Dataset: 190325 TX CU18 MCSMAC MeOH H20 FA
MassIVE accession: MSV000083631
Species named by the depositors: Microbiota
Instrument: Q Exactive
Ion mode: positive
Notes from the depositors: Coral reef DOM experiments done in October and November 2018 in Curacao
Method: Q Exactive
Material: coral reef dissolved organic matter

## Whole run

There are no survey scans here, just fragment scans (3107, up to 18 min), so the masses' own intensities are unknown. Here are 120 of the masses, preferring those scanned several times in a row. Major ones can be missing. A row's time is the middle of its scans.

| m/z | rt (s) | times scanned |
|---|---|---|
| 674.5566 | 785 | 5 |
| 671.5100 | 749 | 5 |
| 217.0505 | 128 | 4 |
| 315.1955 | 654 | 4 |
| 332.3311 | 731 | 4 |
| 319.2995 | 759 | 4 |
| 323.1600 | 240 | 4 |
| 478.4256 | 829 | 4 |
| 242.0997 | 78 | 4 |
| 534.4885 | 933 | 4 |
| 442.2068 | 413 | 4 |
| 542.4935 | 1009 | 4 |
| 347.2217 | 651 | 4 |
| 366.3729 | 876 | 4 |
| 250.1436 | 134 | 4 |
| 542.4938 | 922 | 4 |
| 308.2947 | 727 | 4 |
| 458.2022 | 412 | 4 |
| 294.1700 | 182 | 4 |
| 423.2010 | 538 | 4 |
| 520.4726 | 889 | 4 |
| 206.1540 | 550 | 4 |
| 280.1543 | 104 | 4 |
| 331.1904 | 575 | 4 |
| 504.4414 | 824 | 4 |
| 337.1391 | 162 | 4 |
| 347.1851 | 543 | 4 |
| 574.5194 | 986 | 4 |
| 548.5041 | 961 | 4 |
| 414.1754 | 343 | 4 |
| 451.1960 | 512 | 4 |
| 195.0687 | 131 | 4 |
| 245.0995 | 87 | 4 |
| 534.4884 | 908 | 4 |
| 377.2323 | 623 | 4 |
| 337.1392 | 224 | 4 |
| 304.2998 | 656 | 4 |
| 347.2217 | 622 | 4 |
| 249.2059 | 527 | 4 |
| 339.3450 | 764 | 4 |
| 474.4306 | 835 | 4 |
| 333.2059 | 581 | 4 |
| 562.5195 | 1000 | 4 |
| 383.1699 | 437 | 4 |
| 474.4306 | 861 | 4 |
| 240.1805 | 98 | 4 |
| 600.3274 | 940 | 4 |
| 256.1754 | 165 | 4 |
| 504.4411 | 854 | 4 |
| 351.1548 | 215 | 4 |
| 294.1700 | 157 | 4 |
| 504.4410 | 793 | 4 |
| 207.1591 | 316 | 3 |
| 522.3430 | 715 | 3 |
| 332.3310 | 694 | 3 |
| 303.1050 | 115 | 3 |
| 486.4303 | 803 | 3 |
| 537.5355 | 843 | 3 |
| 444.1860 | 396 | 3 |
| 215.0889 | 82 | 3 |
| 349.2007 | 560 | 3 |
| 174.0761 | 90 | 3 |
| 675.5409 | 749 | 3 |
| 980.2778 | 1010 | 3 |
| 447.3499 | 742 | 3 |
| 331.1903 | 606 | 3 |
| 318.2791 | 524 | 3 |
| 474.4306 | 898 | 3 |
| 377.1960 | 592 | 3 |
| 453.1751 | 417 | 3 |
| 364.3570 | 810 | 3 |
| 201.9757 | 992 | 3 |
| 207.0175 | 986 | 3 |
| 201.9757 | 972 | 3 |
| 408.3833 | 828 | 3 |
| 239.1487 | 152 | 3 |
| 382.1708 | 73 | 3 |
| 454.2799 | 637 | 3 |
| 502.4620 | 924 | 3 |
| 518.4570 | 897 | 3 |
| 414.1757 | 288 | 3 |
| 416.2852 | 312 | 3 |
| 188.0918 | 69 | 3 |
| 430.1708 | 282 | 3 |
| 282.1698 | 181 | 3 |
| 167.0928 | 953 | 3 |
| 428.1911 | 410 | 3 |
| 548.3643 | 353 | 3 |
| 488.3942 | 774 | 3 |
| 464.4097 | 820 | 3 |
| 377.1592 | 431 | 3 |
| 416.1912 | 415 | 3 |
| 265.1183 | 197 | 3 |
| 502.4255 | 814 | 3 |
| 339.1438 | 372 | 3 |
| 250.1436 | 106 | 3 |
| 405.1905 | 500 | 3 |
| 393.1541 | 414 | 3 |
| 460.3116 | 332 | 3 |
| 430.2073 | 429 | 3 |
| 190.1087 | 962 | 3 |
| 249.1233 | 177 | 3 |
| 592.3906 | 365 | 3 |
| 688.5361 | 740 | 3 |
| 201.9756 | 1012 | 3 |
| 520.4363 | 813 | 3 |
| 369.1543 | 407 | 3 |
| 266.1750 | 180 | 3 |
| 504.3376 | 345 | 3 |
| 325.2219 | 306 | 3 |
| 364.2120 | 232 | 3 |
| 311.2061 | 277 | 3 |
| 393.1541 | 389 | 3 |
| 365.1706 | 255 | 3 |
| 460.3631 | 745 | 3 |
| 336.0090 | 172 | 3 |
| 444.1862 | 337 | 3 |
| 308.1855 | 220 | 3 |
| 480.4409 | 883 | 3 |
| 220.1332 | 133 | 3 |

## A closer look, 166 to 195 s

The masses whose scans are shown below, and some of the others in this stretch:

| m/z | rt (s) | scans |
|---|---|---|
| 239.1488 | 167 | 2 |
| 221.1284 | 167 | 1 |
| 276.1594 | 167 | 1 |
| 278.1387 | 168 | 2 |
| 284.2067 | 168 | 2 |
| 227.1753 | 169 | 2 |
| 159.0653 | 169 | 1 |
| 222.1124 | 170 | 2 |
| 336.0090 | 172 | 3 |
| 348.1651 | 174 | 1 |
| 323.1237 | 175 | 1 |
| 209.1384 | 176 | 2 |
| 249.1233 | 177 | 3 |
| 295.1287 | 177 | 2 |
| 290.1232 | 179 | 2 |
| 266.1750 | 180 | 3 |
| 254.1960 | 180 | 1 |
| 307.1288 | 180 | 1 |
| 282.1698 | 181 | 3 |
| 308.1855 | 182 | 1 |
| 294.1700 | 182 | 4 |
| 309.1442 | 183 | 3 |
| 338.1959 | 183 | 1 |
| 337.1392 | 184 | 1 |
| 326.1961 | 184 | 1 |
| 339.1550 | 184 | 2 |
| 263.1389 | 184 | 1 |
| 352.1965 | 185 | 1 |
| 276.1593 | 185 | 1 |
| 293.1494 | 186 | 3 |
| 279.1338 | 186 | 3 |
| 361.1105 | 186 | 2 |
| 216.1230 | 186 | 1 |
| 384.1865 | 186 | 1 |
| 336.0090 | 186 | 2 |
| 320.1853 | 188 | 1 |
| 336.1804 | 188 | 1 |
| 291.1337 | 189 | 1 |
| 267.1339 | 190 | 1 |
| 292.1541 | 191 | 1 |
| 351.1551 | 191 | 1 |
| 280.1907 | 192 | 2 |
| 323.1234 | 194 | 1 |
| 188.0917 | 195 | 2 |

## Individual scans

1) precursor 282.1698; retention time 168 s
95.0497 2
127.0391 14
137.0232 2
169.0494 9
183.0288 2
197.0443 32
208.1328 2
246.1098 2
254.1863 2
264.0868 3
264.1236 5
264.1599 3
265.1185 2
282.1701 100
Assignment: Likely formula C15H23NO4 ([M+H]+, ion C15H24NO4+).

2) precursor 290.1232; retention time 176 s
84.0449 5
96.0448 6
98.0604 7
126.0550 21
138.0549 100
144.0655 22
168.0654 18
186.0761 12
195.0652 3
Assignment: Composition C12H20NO7+; not identified further. Confidence 1.00. Likely class: Organooxygen compounds.
Assigned peaks: 186.0761: C8H12NO4+; 168.0654: C8H10NO3+; 144.0655: C6H10NO3+; 138.0549: C7H8NO2+; 126.0550: C6H8NO2+; 98.0604: C5H8NO+; 96.0448: C5H6NO+; 84.0449: C4H6NO+
Structure candidates for C12H19NO7 [M+H]+, most likely first: C=C(C)C(=O)OC1OC(CO)C(O)C(O)C1NC(C)=O, p=13%; CC(=O)N(C(=O)C1CC1)C1C(O)OC(CO)C(O)C1O (in silico), p=4%; C=C(C)C(=O)OCC1OC(O)C(NC(C)=O)C(O)C1O, p=3%; none of these, p=80%

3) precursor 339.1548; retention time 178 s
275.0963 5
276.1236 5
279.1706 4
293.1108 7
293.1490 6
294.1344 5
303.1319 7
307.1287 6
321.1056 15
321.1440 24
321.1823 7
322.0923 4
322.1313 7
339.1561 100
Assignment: Composition C16H23N2O6+; not identified further.

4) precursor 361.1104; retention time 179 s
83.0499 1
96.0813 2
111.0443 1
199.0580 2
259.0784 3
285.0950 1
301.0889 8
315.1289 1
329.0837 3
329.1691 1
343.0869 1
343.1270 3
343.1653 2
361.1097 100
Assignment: Ion formula probably C13H22NaO10+.

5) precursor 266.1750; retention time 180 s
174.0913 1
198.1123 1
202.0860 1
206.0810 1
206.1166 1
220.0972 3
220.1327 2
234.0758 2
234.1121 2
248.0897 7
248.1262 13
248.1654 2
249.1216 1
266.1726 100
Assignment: Neutral losses: H2O to 248.1654, C2H6O to 220.1327, C5H8 to 198.1123. No confident formula. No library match.

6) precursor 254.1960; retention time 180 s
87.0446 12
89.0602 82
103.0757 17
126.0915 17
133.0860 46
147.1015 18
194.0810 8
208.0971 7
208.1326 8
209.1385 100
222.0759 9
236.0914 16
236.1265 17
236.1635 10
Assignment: Likely formula C11H24O5 ([M+NH4]+, ion C11H28NO5+). Confidence 0.91.
Assigned peaks: 209.1385: C9H21O5+ (loss of C2H7N); 133.0860: C6H13O3+; 103.0757: C5H11O2+; 89.0602: C4H9O2+; 87.0446: C4H7O2+

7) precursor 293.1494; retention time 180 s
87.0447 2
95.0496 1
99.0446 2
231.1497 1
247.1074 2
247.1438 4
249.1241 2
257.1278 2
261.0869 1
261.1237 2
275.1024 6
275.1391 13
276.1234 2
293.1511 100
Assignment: Composition C15H21N2O4+; not identified further. May be an in-source fragment. Confidence 1.00.
Assigned peaks: 293.1511: C15H21N2O4+ (precursor); 276.1234: C15H18NO4+ (loss of NH3); 275.1391: C15H19N2O3+ (loss of H2O); 261.1237: C14H17N2O3+ (loss of CH4O); 249.1241: C13H17N2O3+ (loss of C2H4O); 247.1438: C14H19N2O2+ (loss of CH2O2); 247.1074: C13H15N2O3+ (loss of C2H6O); 231.1497: C14H19N2O+ (loss of CH2O3); 99.0446: C5H7O2+; 95.0496: C6H7O+; 87.0447: C4H7O2+

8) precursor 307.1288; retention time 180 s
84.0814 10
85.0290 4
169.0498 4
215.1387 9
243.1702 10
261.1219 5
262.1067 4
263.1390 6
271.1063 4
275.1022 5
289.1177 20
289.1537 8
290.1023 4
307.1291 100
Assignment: Composition C15H19N2O5+; not identified further. May be an in-source fragment.

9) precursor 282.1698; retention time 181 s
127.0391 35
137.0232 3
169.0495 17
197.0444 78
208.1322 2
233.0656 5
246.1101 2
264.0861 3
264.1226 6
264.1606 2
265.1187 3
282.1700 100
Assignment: Composition C15H24NO4+; not identified further.

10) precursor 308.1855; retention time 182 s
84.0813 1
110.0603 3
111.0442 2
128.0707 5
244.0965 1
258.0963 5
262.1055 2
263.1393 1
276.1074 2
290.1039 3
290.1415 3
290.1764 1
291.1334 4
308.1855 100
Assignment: Ion formula probably C17H26NO4+. This spectrum alone may not be enough to confirm it.

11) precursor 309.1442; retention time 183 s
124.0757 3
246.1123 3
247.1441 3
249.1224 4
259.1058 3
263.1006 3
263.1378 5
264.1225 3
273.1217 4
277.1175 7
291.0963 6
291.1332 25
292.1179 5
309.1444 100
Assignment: Ion formula probably C15H21N2O5+. This spectrum alone may not be enough to confirm it.

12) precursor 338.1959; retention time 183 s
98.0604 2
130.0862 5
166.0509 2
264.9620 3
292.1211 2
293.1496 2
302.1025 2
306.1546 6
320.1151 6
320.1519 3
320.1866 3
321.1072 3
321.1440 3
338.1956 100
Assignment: Neutral losses: H2O to 320.1866. By mass alone: 130.0862 C6H12NO2+, 98.0604 C5H8NO+. No confident formula. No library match.

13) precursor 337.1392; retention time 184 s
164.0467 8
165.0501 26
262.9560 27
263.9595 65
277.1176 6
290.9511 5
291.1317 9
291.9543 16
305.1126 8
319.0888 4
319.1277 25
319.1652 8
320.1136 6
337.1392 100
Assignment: Ion formula probably C16H21N2O6+. This spectrum alone may not be enough to confirm it.

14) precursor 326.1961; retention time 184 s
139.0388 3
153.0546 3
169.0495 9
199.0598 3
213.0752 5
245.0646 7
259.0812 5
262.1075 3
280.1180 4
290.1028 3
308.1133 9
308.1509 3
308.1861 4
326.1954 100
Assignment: Neutral losses: H2O to 308.1861. By mass alone: 153.0546 C8H9O3+, 139.0388 C7H7O3+. No confident formula. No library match.

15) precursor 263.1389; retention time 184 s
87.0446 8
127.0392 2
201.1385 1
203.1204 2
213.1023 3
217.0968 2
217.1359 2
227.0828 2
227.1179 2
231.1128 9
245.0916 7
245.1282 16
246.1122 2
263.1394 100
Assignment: Ion formula probably C14H19N2O3+. Confidence 0.90.
Assigned peaks: 263.1394: C14H19N2O3+ (precursor); 246.1122: C14H16NO3+ (loss of NH3); 245.1282: C14H17N2O2+ (loss of H2O); 231.1128: C13H15N2O2+ (loss of CH4O); 227.1179: C14H15N2O+ (loss of 2 H2O); 217.0968: C12H13N2O2+ (loss of C2H6O); 213.1023: C13H13N2O+; 201.1385: C13H17N2+ (loss of CH2O3); 127.0392: C6H7O3+; 87.0446: C4H7O2+

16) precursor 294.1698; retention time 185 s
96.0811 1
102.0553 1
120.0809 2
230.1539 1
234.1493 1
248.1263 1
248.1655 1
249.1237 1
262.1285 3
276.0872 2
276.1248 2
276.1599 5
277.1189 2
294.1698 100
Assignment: Composition C16H24NO4+; not identified further. Confidence 0.99.
Assigned peaks: 294.1698: C16H24NO4+ (precursor); 276.1599: C16H22NO3+ (loss of H2O); 248.1655: C15H22NO2+ (loss of CH2O2); 234.1493: C14H20NO2+ (loss of C2H4O2); 230.1539: C15H20NO+ (loss of CH2O2 + H2O); 120.0809: C8H10N+; 102.0553: C4H8NO2+; 96.0811: C6H10N+

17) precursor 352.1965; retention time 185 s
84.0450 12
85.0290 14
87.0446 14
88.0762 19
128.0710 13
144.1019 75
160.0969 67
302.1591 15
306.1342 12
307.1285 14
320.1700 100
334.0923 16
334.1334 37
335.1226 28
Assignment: Likely formula C15H29NO8 ([M+H]+, ion C15H30NO8+).

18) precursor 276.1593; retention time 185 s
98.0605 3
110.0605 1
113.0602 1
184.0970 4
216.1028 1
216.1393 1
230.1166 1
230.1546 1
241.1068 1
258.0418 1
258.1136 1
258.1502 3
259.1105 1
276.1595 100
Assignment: Composition C16H22NO3+; not identified further. Confidence 0.98.
Assigned peaks: 276.1595: C16H22NO3+ (precursor); 258.1502: C16H20NO2+ (loss of H2O); 230.1546: C15H20NO+ (loss of CH2O2); 216.1393: C14H18NO+ (loss of C2H4O2); 216.1028: C13H14NO2+ (loss of C3H8O); 184.0970: C9H14NO3+ (loss of C7H8); 113.0602: C6H9O2+; 110.0605: C6H8NO+; 98.0605: C5H8NO+

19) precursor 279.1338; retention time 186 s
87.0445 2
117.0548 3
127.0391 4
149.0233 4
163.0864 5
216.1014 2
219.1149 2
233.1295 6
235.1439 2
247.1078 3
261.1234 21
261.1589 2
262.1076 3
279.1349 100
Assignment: Ion formula probably C14H19N2O4+. Confidence 0.88.
Assigned peaks: 279.1349: C14H19N2O4+ (precursor); 262.1076: C14H16NO4+ (loss of NH3); 261.1234: C14H17N2O3+ (loss of H2O); 247.1078: C13H15N2O3+ (loss of CH4O); 235.1439: C13H19N2O2+ (loss of CO2); 233.1295: C13H17N2O2+ (loss of CH2O2); 163.0864: C9H11N2O+; 149.0233: C8H5O3+; 127.0391: C6H7O3+; 117.0548: C5H9O3+; 87.0445: C4H7O2+

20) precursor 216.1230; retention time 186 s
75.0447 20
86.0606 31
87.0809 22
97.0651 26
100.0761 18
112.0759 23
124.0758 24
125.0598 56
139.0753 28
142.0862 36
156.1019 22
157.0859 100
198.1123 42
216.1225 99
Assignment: Composition C10H18NO4+; not identified further. Confidence 1.00.
Assigned peaks: 216.1225: C10H18NO4+ (precursor); 198.1123: C10H16NO3+ (loss of H2O); 157.0859: C8H13O3+ (loss of C2H5NO); 156.1019: C8H14NO2+ (loss of C2H4O2); 142.0862: C7H12NO2+ (loss of C3H6O2); 139.0753: C8H11O2+ (loss of C2H7NO2); 125.0598: C7H9O2+ (loss of C3H9NO2); 124.0758: C7H10NO+ (loss of C3H8O3); 112.0759: C6H10NO+; 100.0761: C5H10NO+; 97.0651: C6H9O+; 87.0809: C5H11O+; 86.0606: C4H8NO+; 75.0447: C3H7O2+

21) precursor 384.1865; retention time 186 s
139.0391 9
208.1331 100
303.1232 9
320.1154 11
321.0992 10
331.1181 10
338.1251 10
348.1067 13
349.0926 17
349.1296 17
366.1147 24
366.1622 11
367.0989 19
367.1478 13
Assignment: By mass alone: 139.0391 C7H7O3+. No confident formula. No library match.

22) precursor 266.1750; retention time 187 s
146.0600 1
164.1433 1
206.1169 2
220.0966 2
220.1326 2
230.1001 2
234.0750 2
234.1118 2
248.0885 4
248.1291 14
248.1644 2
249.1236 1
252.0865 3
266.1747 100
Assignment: Ion formula probably C15H24NO3+.

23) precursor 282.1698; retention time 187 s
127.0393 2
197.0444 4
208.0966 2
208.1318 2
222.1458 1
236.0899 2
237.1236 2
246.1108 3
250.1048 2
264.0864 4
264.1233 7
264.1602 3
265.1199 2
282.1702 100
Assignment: Likely formula C15H23NO4 ([M+H]+, ion C15H24NO4+).

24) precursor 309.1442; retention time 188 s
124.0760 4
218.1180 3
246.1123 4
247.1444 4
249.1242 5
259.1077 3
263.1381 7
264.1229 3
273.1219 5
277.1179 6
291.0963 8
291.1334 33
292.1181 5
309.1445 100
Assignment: Composition C15H21N2O5+; not identified further.

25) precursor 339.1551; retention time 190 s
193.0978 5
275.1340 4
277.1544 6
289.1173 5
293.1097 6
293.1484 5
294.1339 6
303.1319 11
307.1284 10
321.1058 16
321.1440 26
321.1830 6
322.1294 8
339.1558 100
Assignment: Composition C16H23N2O6+; not identified further.

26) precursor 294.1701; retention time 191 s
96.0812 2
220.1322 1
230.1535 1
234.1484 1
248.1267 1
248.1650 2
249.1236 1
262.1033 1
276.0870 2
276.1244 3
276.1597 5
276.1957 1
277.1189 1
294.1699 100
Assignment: Composition C16H24NO4+; not identified further.

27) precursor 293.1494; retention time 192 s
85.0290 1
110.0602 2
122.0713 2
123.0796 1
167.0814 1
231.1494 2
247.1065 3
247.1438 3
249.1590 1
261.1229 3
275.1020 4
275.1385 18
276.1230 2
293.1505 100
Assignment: Composition C15H21N2O4+; not identified further. May be an in-source fragment.

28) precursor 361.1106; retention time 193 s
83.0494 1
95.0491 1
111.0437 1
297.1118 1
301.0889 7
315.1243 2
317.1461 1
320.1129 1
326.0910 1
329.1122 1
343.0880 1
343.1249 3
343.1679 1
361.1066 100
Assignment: By mass alone: 95.0491 C6H7O+, 83.0494 C5H7O+. No confident formula. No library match.

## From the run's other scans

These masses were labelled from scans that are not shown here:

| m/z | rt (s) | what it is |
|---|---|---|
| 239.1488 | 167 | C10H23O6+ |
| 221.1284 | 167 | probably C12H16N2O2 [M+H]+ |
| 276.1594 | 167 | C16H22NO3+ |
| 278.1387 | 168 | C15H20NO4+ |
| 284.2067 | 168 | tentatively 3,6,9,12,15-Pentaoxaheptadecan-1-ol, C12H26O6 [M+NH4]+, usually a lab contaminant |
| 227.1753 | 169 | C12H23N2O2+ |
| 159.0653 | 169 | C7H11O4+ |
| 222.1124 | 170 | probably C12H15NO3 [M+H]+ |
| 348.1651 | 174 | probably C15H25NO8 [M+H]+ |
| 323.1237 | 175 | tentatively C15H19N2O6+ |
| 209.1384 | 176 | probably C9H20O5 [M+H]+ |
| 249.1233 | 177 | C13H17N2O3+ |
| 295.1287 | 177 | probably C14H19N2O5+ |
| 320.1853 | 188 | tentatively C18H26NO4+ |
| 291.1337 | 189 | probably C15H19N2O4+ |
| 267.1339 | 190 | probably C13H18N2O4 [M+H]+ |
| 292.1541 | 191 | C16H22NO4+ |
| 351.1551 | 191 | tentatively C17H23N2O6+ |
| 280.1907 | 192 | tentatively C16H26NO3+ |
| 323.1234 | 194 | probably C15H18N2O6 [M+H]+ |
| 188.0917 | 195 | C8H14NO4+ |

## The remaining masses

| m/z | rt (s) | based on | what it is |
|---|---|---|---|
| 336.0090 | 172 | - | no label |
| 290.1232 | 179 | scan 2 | C12H20NO7+ |
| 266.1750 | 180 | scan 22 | tentatively C15H24NO3+ |
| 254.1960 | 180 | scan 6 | probably C11H24O5 [M+NH4]+ |
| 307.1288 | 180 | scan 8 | probably C15H19N2O5+ |
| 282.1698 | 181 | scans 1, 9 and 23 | probably C15H23NO4 [M+H]+ |
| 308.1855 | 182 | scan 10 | tentatively C17H26NO4+ |
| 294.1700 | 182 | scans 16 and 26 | C16H24NO4+ |
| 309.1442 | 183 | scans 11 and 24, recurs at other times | tentatively C15H21N2O5+ (perhaps background, or a peak's tail) |
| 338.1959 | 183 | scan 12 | no label |
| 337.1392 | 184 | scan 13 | tentatively C16H21N2O6+ |
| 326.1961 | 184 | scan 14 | no label |
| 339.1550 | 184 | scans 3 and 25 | probably C16H23N2O6+ |
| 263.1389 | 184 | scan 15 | tentatively C14H19N2O3+ |
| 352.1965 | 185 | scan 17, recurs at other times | probably C15H29NO8 [M+H]+ (perhaps background, or a peak's tail) |
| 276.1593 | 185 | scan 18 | C16H22NO3+ |
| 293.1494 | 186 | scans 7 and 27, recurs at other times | C15H21N2O4+ (perhaps background, or a peak's tail) |
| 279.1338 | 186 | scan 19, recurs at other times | tentatively C14H19N2O4+ (perhaps background, or a peak's tail) |
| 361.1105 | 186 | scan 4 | tentatively C13H22NaO10+ |
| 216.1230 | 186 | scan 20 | C10H18NO4+ |
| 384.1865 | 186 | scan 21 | no label |
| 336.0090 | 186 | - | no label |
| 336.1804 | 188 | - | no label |